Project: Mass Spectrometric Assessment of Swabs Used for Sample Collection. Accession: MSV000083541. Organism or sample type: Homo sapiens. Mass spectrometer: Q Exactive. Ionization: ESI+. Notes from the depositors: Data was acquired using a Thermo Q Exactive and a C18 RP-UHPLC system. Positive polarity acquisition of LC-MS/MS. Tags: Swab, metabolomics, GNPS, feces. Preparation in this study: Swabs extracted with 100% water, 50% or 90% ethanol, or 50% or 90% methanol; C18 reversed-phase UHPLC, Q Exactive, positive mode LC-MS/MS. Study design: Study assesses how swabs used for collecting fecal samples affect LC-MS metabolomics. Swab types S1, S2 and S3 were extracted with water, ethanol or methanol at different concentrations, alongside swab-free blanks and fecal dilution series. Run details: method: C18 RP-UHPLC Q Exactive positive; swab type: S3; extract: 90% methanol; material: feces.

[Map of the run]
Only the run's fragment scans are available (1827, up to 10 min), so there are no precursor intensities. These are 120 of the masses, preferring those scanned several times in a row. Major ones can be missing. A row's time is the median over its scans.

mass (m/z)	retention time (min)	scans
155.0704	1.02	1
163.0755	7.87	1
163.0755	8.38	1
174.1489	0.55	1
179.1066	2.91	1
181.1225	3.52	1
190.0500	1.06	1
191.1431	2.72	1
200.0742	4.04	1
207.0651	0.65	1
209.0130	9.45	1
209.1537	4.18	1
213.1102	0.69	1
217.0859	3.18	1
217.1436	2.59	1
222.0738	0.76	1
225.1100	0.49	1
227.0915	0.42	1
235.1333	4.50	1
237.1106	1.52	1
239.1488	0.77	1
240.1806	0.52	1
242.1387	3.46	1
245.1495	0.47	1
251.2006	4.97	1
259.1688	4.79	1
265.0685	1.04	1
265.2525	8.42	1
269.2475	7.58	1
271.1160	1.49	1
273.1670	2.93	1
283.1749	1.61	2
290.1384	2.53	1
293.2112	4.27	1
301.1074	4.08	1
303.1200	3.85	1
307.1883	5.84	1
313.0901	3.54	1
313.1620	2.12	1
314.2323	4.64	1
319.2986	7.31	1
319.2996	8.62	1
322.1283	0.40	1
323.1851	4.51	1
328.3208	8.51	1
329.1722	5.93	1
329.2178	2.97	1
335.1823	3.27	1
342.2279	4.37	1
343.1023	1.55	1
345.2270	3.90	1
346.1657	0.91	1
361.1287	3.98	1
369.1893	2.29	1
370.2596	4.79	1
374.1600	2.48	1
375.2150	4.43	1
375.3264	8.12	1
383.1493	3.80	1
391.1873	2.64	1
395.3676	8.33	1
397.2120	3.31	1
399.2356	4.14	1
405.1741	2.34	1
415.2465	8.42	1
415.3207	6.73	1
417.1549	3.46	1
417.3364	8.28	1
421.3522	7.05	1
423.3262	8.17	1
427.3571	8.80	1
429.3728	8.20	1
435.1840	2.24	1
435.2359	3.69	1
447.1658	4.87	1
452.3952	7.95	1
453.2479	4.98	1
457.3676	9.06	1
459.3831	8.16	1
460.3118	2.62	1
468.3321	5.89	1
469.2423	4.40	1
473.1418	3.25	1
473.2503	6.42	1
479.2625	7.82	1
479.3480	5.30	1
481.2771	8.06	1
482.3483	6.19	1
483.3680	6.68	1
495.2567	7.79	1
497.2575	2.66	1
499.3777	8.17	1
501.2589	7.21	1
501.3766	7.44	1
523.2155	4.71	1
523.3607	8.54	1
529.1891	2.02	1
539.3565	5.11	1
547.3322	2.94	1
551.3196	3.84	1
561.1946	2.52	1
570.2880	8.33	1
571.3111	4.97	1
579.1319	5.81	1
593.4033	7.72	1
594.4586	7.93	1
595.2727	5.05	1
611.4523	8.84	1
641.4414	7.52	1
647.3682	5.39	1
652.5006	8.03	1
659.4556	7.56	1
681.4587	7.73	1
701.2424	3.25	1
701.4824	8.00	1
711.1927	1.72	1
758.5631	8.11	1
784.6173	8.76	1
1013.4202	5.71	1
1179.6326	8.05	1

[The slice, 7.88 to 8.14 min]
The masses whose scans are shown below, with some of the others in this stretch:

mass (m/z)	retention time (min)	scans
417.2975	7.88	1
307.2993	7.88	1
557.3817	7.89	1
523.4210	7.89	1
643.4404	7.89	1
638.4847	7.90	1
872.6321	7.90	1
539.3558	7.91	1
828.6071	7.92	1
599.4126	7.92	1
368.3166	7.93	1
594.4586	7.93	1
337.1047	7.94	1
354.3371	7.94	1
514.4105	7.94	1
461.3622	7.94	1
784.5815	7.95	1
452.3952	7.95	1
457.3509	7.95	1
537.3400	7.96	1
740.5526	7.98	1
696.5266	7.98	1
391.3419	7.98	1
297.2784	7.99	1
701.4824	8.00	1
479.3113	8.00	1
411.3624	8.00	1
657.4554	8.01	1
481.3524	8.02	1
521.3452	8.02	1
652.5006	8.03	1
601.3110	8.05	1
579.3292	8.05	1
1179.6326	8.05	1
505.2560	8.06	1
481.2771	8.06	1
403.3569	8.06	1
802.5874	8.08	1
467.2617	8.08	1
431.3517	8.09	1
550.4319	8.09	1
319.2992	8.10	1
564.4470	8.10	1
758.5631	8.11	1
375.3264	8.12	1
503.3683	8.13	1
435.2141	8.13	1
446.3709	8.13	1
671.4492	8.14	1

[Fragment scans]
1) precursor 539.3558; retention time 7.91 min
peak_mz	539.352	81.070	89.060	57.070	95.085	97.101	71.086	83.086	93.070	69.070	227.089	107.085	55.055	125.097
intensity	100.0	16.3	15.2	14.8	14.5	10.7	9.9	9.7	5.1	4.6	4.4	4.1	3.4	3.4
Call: Tentative formulas, best first: C30H51O8+, score 0.17. Small ions: 107.085 C8H11+, 97.101 C7H13+, 95.085 C7H11+, 93.070 C7H9+, 89.060 C4H9O2+, 83.086 C6H11+, 81.070 C6H9+, 71.086 C5H11+, 69.070 C5H9+, 57.070 C4H9+, 55.055 C4H7+.

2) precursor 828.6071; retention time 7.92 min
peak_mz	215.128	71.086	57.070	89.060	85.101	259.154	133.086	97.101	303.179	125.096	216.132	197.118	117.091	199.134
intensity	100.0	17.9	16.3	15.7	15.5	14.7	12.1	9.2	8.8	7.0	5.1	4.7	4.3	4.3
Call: Small ions: 97.101 C7H13+, 89.060 C4H9O2+, 85.101 C6H13+, 71.086 C5H11+, 57.070 C4H9+.

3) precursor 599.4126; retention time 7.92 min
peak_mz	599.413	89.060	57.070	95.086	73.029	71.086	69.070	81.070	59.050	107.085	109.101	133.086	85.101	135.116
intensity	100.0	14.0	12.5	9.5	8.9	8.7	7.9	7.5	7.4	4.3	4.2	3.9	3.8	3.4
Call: Tentative formulas, best first: C33H59O9+, score 0.21. Small ions: 135.116 C10H15+, 109.101 C8H13+, 107.085 C8H11+, 95.086 C7H11+, 89.060 C4H9O2+, 85.101 C6H13+, 81.070 C6H9+, 73.029 C3H5O2+, 71.086 C5H11+, 69.070 C5H9+, 59.050 C3H7O+, 57.070 C4H9+.

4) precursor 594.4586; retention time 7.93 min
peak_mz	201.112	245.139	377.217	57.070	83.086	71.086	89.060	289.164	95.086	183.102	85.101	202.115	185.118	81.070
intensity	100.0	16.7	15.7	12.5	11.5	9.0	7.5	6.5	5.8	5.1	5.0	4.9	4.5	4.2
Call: Best ion formula, uncertain: C31H64NO9+.
Structure candidates for C31H60O9 [M+NH4]+, most likely first:
CCCCCCCCCCCCCOCCOCCOCCOCCOCCOC(=O)CCCCCCC(=O)O (in silico): 0.10
other: 0.90
Fragment ions:
57.070 C4H9+
71.086 C5H11+
81.070 C6H9+
83.086 C6H11+
85.101 C6H13+
95.086 C7H11+
183.102 C10H15O3+
185.118 C10H17O3+
201.112 C10H17O4+
245.139 C12H21O5+
289.164 C14H25O6+

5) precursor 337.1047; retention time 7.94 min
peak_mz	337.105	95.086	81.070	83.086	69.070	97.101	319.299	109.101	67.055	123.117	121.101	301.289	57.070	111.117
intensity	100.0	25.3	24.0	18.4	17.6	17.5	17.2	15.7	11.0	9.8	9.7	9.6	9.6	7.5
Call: Likely formula C18H18O5 ([M+Na]+, ion C18H18NaO5+).
Fragment ions:
57.070 C4H9+
67.055 C5H7+
69.070 C5H9+
81.070 C6H9+
83.086 C6H11+
95.086 C7H11+
97.101 C7H13+
109.101 C8H13+
337.105 C18H18NaO5+ precursor

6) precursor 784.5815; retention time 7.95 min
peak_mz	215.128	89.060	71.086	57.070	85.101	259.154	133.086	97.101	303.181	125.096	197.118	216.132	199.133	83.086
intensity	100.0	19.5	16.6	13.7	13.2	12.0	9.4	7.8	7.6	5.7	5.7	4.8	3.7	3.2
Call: Best ion formula, uncertain: C40H82NO13+.
Fragment ions:
57.070 C4H9+
71.086 C5H11+
85.101 C6H13+
89.060 C4H9O2+
97.101 C7H13+
197.118 C11H17O3+
215.128 C11H19O4+
259.154 C13H23O5+
303.181 C15H27O6+

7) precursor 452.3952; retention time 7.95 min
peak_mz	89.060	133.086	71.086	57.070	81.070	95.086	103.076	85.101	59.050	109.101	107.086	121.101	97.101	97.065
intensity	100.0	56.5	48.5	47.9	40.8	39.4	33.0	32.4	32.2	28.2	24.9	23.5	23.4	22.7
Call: Likely formula C24H50O6 ([M+NH4]+, ion C24H54NO6+). Class: Organooxygen compounds.
Structure candidates for C24H50O6 [M+NH4]+, most likely first:
CCCCCCCCCCCCCCOCCOCCOCCOCCOCCO: 0.46
other: 0.54
Fragment ions:
57.070 C4H9+
59.050 C3H7O+
71.086 C5H11+
81.070 C6H9+
85.101 C6H13+
95.086 C7H11+
97.065 C6H9O+
97.101 C7H13+
103.076 C5H11O2+
107.086 C8H11+
109.101 C8H13+

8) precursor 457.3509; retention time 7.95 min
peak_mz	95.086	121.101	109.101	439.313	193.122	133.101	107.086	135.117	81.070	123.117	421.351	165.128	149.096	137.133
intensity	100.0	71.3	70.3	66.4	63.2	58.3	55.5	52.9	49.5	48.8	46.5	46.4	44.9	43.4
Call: Elutes with scan 7, and together they fit one molecule, C24H50O6, as [M+NH4]+ there and [M+Na]+ here. The ion is then C24H50NaO6+.
Fragment ions:
81.070 C6H9+
95.086 C7H11+
107.086 C8H11+
109.101 C8H13+
123.117 C9H15+
135.117 C10H15+
137.133 C10H17+
149.096 C10H13O+
165.128 C11H17O+
193.122 C12H17O2+
421.351 C23H49O6+ (CHNa lost)

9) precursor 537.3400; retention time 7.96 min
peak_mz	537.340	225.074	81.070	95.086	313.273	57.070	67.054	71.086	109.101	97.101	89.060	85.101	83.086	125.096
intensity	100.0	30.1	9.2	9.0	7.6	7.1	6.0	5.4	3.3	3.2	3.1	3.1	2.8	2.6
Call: Tentative formulas, best first: C28H50NaO8+, score 0.25. Small ions: 109.101 C8H13+, 97.101 C7H13+, 95.086 C7H11+, 89.060 C4H9O2+, 85.101 C6H13+, 83.086 C6H11+, 81.070 C6H9+, 71.086 C5H11+, 67.054 C5H7+, 57.070 C4H9+.

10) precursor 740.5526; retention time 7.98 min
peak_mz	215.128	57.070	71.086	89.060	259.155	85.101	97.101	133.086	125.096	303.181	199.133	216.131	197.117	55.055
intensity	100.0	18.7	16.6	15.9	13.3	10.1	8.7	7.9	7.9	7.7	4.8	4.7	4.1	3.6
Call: Tentative formulas, best first: C38H78NO12+, score 0.73. Assuming C38H78NO12+: assigned ions: 303.181 C15H27O6+, 259.155 C13H23O5+, 215.128 C11H19O4+, 199.133 C11H19O3+, 197.117 C11H17O3+, 97.101 C7H13+, 89.060 C4H9O2+, 85.101 C6H13+, 71.086 C5H11+, 57.070 C4H9+.

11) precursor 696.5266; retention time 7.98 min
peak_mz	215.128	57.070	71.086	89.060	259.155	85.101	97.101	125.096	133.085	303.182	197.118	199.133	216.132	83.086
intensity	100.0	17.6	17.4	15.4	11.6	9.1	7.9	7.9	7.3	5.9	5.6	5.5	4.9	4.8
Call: Likely formula C36H70O11 ([M+NH4]+, ion C36H74NO11+).
Structure candidates for C36H70O11 [M+NH4]+, most likely first:
CCCCCCCCCCCCCOCCOCCOCCOCCOCCOCCOCCOC(=O)CCCCCCCC(=O)O (in silico): 0.12
other: 0.88
Fragment ions:
57.070 C4H9+
71.086 C5H11+
83.086 C6H11+
85.101 C6H13+
89.060 C4H9O2+
97.101 C7H13+
197.118 C11H17O3+
199.133 C11H19O3+
215.128 C11H19O4+
259.155 C13H23O5+
303.182 C15H27O6+

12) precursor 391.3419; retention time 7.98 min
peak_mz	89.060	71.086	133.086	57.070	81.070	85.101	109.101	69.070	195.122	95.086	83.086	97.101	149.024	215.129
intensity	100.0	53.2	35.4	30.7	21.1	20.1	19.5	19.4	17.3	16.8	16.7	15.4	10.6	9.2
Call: [M+H]+ of C22H46O5; a weak lead is 2-[2-[2-(2-tetradecoxyethoxy)ethoxy]ethoxy]ethanol, CCCCCCCCCCCCCCOCCOCCOCCOCCO or something close to it. Class: Organooxygen compounds.
Fragment ions:
57.070 C4H9+
69.070 C5H9+
71.086 C5H11+
81.070 C6H9+
83.086 C6H11+
85.101 C6H13+
95.086 C7H11+
97.101 C7H13+
109.101 C8H13+
195.122 C8H19O5+

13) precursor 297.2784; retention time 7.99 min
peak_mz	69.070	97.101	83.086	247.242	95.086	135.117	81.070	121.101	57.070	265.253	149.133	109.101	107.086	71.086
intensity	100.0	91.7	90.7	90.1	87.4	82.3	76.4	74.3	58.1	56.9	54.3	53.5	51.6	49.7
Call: A weak lead: FA 18:1 methyl ester, C19H36O2, [M+H]+.
Fragment ions:
57.070 C4H9+
69.070 C5H9+
71.086 C5H11+
81.070 C6H9+
83.086 C6H11+
95.086 C7H11+
97.101 C7H13+
107.086 C8H11+
109.101 C8H13+
135.117 C10H15+
149.133 C11H17+
247.242 C18H31+
265.253 C18H33O+ (CH4O lost)

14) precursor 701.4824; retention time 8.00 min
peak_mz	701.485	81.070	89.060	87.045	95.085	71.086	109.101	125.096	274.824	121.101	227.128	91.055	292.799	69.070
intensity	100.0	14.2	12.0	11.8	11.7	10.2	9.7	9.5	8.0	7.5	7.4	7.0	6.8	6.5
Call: Elutes with scan 11, and the two masses fit one molecule, C36H70O11, as [M+NH4]+ there and [M+Na]+ here. The ion is then C36H70NaO11+.
Fragment ions:
69.070 C5H9+
71.086 C5H11+
81.070 C6H9+
87.045 C4H7O2+
89.060 C4H9O2+
91.055 C7H7+
95.085 C7H11+
109.101 C8H13+
227.128 C12H19O4+
701.485 C36H70NaO11+ precursor

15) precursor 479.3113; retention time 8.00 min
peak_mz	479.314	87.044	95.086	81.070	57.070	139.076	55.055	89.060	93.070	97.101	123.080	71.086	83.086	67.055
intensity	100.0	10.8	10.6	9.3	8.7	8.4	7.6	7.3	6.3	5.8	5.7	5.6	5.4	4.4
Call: Best ion formula, uncertain: C29H44NaO4+. Another ion of the same compound would help confirm this.
Fragment ions:
55.055 C4H7+
57.070 C4H9+
67.055 C5H7+
71.086 C5H11+
81.070 C6H9+
83.086 C6H11+
87.044 C4H7O2+
93.070 C7H9+
95.086 C7H11+
97.101 C7H13+
123.080 C8H11O+
139.076 C8H11O2+
479.314 C29H44NaO4+ precursor

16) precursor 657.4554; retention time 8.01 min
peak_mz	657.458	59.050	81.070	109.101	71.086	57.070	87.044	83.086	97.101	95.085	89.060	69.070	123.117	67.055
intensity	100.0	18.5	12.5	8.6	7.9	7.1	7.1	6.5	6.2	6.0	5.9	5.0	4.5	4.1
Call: Tentative formulas, best first: C36H65O10+, score 0.28. Small ions: 123.117 C9H15+, 109.101 C8H13+, 97.101 C7H13+, 95.085 C7H11+, 89.060 C4H9O2+, 87.044 C4H7O2+, 83.086 C6H11+, 81.070 C6H9+, 71.086 C5H11+, 69.070 C5H9+, 67.055 C5H7+, 59.050 C3H7O+, 57.070 C4H9+.

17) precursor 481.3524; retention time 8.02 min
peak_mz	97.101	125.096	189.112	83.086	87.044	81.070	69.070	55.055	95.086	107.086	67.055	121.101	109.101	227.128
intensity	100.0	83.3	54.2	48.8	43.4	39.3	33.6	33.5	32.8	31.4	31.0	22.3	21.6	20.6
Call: Best ion formula, uncertain: C28H49O6+.
Fragment ions:
55.055 C4H7+
67.055 C5H7+
69.070 C5H9+
81.070 C6H9+
83.086 C6H11+
87.044 C4H7O2+
95.086 C7H11+
97.101 C7H13+
107.086 C8H11+
109.101 C8H13+
189.112 C9H17O4+
227.128 C12H19O4+

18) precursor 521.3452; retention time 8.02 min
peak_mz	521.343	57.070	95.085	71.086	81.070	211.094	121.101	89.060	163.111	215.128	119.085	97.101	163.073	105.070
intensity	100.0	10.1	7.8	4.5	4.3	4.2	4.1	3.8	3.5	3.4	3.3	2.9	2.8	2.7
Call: Tentative formulas, best first: C28H50NaO7+, score 0.18. Small ions: 119.085 C9H11+, 105.070 C8H9+, 97.101 C7H13+, 95.085 C7H11+, 89.060 C4H9O2+, 81.070 C6H9+, 71.086 C5H11+, 57.070 C4H9+.

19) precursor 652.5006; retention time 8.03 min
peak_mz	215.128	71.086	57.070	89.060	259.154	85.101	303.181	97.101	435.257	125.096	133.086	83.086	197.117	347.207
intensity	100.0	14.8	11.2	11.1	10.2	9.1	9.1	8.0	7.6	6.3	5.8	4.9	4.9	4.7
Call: Best ion formula, uncertain: C34H70NO10+.
Fragment ions:
57.070 C4H9+
71.086 C5H11+
83.086 C6H11+
85.101 C6H13+
97.101 C7H13+
197.117 C11H17O3+
215.128 C11H19O4+
259.154 C13H23O5+
303.181 C15H27O6+
347.207 C17H31O7+

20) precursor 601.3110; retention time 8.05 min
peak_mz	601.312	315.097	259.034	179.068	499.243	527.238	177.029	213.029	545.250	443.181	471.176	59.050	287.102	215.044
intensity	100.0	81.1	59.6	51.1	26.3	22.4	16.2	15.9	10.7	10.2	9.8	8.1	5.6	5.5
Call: Likely formula C28H51O10P ([M+Na]+, ion C28H51NaO10P+).
Fragment ions:
59.050 C3H7O+
177.029 C4H11NaO4P+
179.068 C8H12NaO3+
213.029 C7H11NaO4P+
215.044 C7H13NaO4P+
259.034 C8H13NaO6P+
287.102 C11H21NaO5P+
315.097 C12H21NaO6P+
443.181 C19H33NaO8P+
471.176 C20H33NaO9P+
499.243 C23H41NaO8P+
527.238 C24H41NaO9P+ (C4H10O lost)
545.250 C24H43NaO10P+ (C4H8 lost)
601.312 C28H51NaO10P+ precursor

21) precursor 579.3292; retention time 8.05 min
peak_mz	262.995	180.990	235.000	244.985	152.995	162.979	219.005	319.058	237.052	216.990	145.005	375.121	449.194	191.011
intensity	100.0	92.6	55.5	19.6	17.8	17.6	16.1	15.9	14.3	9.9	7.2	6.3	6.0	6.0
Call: Appears at about the same time as scan 20, and together they fit one molecule, C28H51O10P, as [M+Na]+ there and [M+H]+ here. The ion is then C28H52O10P+.
Structure candidates for C28H51O10P [M+H]+, most likely first:
CCCCOC(=O)CC(C(=O)OCCCC)P(=O)(OCCCC)C(CC(=O)OCCCC)C(=O)OCCCC (in silico): 0.18
other: 0.82
Fragment ions:
145.005 C5H6O3P+
152.995 C3H6O5P+
162.979 C4H4O5P+
180.990 C4H6O6P+
191.011 C6H8O5P+
216.990 C7H6O6P+
219.005 C7H8O6P+
235.000 C7H8O7P+
237.052 C8H14O6P+
244.985 C8H6O7P+
262.995 C8H8O8P+
449.194 C20H34O9P+

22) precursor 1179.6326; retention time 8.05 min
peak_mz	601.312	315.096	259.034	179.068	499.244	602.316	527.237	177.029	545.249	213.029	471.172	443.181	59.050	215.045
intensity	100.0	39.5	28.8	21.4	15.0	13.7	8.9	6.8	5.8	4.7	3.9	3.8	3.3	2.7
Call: Appears at about the same time as scan 20, and the two masses fit one molecule, C28H51O10P, as [M+Na]+ there and [2M+Na]+ here. So this ion is probably C56H102NaO20P2+.

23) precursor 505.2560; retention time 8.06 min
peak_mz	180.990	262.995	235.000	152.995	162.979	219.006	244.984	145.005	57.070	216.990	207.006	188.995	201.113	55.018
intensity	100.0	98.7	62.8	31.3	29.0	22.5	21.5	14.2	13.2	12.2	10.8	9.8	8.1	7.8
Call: Tentative formulas, best first: C24H42O9P+, score 0.71. Top candidate: [M+H]+ of C24H41O9P. Assuming C24H42O9P+: peaks explained: 262.995 C8H8O8P+, 244.984 C8H6O7P+, 235.000 C7H8O7P+, 219.006 C7H8O6P+, 216.990 C7H6O6P+, 207.006 C6H8O6P+, 201.113 C10H17O4+, 188.995 C6H6O5P+, 180.990 C4H6O6P+, 162.979 C4H4O5P+, 152.995 C3H6O5P+, 145.005 C5H6O3P+, 57.070 C4H9+, 55.018 C3H3O+.

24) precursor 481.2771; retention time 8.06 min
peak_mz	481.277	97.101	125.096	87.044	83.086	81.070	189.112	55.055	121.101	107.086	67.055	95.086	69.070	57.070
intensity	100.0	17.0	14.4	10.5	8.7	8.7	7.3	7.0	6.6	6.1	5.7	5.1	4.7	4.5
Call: Likely formula C24H42O8 ([M+Na]+, ion C24H42NaO8+). Another ion of the same compound would help confirm this.
Fragment ions:
55.055 C4H7+
57.070 C4H9+
67.055 C5H7+
69.070 C5H9+
81.070 C6H9+
83.086 C6H11+
87.044 C4H7O2+
95.086 C7H11+
97.101 C7H13+
107.086 C8H11+
189.112 C9H17O4+
481.277 C24H42NaO8+ precursor

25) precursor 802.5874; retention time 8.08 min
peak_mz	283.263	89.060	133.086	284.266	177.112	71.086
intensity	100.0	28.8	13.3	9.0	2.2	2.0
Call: [M+NH4]+ of C40H80O14; probably CCCCCCCCCCCCCCCC(=O)OCCOCCOCCOCCOCCOCCOCCOCCOCCOCCOCCOCCO or a near isomer. Class: Fatty Acyls.
Fragment ions:
89.060 C4H9O2+
283.263 C18H35O2+

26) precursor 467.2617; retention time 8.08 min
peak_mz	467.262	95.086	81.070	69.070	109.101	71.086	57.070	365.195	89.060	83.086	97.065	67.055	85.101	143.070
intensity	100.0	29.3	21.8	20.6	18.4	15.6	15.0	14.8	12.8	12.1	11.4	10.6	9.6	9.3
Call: Best ion formula, uncertain: C23H40NaO8+. The call may need more than this one scan.
Fragment ions:
57.070 C4H9+
67.055 C5H7+
69.070 C5H9+
71.086 C5H11+
81.070 C6H9+
83.086 C6H11+
85.101 C6H13+
89.060 C4H9O2+
95.086 C7H11+
97.065 C6H9O+
109.101 C8H13+
143.070 C7H11O3+
365.195 C18H30NaO6+
467.262 C23H40NaO8+ precursor

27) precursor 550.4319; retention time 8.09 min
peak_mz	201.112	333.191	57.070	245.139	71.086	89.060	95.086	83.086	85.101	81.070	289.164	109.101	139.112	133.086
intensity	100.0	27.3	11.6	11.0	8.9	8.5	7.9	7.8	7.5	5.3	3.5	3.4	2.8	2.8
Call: Tentative formulas, best first: C29H60NO8+, score 0.55. Top candidate: [M+NH4]+ of C29H56O8. Assuming C29H60NO8+: assigned ions: 245.139 C12H21O5+, 201.112 C10H17O4+, 95.086 C7H11+, 85.101 C6H13+, 83.086 C6H11+, 81.070 C6H9+, 71.086 C5H11+, 57.070 C4H9+.

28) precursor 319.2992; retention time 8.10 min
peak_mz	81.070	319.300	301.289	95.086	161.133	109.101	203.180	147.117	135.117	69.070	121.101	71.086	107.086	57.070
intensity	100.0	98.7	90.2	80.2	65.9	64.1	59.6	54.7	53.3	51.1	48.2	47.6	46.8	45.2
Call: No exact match. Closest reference: FA 18:1 ([M+H-H2O]+ 265.2526), shifted by +54.0470 (+C4H6). 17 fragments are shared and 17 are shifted. That gives C22H39O+. The formula is firmer than the structure.
Fragment ions:
57.070 C4H9+
69.070 C5H9+
71.086 C5H11+
81.070 C6H9+
95.086 C7H11+
107.086 C8H11+
109.101 C8H13+
135.117 C10H15+
147.117 C11H15+
161.133 C12H17+
203.180 C15H23+
301.289 C22H37+ (H2O lost)
319.300 C22H39O+ precursor

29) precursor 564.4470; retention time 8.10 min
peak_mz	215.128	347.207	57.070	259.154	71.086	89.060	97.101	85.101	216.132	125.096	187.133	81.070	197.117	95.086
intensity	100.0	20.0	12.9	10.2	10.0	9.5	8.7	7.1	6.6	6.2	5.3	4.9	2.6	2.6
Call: Likely formula C30H58O8 ([M+NH4]+, ion C30H62NO8+).
Fragment ions:
57.070 C4H9+
71.086 C5H11+
81.070 C6H9+
85.101 C6H13+
97.101 C7H13+
187.133 C10H19O3+
215.128 C11H19O4+
259.154 C13H23O5+

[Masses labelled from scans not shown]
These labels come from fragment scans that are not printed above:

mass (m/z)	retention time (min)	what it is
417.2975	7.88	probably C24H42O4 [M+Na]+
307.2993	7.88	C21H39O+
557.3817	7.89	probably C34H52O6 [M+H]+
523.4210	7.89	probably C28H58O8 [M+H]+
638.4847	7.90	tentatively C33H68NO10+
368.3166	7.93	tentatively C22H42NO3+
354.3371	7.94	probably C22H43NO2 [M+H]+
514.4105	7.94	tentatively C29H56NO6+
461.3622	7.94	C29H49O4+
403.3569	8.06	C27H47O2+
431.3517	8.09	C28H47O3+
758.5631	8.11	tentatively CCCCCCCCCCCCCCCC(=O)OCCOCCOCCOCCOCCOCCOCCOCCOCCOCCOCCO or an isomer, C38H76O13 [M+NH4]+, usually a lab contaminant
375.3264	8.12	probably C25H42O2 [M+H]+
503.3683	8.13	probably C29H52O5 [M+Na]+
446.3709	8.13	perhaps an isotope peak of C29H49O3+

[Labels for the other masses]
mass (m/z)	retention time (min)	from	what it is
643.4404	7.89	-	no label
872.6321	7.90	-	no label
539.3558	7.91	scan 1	no label
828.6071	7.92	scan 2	no label
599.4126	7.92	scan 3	no label
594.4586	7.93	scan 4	tentatively C31H64NO9+
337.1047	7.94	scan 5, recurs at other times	probably C18H18O5 [M+Na]+ (perhaps background, or a peak's tail)
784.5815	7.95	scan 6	tentatively C40H82NO13+
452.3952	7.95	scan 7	probably C24H50O6 [M+NH4]+
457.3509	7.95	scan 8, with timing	probably [M+Na]+ of the molecule that gives 452.3952 (C24H50O6)
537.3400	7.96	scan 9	no label
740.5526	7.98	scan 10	no label
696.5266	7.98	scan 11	probably C36H70O11 [M+NH4]+
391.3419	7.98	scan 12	tentatively 2-[2-[2-(2-tetradecoxyethoxy)ethoxy]ethoxy]ethanol or an isomer, C22H46O5 [M+H]+, usually a lab contaminant
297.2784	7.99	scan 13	tentatively FA 18:1 methyl ester, C19H36O2 [M+H]+
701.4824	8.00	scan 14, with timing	probably [M+Na]+ of the molecule that gives 696.5266 (C36H70O11)
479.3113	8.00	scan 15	tentatively C29H44NaO4+
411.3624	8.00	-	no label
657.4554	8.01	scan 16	no label
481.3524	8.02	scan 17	tentatively C28H49O6+
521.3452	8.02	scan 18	no label
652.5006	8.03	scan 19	tentatively C34H70NO10+
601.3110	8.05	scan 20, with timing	probably [M+Na]+ of the molecule that gives 579.3292 (C28H51O10P)
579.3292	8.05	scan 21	probably C28H51O10P [M+H]+
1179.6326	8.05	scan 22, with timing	probably [2M+Na]+ of the molecule that gives 579.3292 (C28H51O10P)
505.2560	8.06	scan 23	no label
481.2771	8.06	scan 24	probably C24H42O8 [M+Na]+
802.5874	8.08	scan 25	likely CCCCCCCCCCCCCCCC(=O)OCCOCCOCCOCCOCCOCCOCCOCCOCCOCCOCCOCCO or an isomer, C40H80O14 [M+NH4]+, usually a lab contaminant
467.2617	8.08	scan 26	tentatively C23H40NaO8+
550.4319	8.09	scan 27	no label
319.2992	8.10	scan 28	C22H39O+
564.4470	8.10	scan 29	probably C30H58O8 [M+NH4]+
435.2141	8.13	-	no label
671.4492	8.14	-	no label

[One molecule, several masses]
- At 7.95 min, 2 masses probably come from one molecule, C24H50O6: 452.3952 [M+NH4]+ and 457.3509 [M+Na]+.
- At 7.98 min, 2 masses probably come from one molecule, C36H70O11: 696.5266 [M+NH4]+ and 701.4824 [M+Na]+.
- At 8.05 min, 3 masses probably come from one molecule, C28H51O10P: 579.3292 [M+H]+, 601.3110 [M+Na]+ and 1179.6326 [2M+Na]+.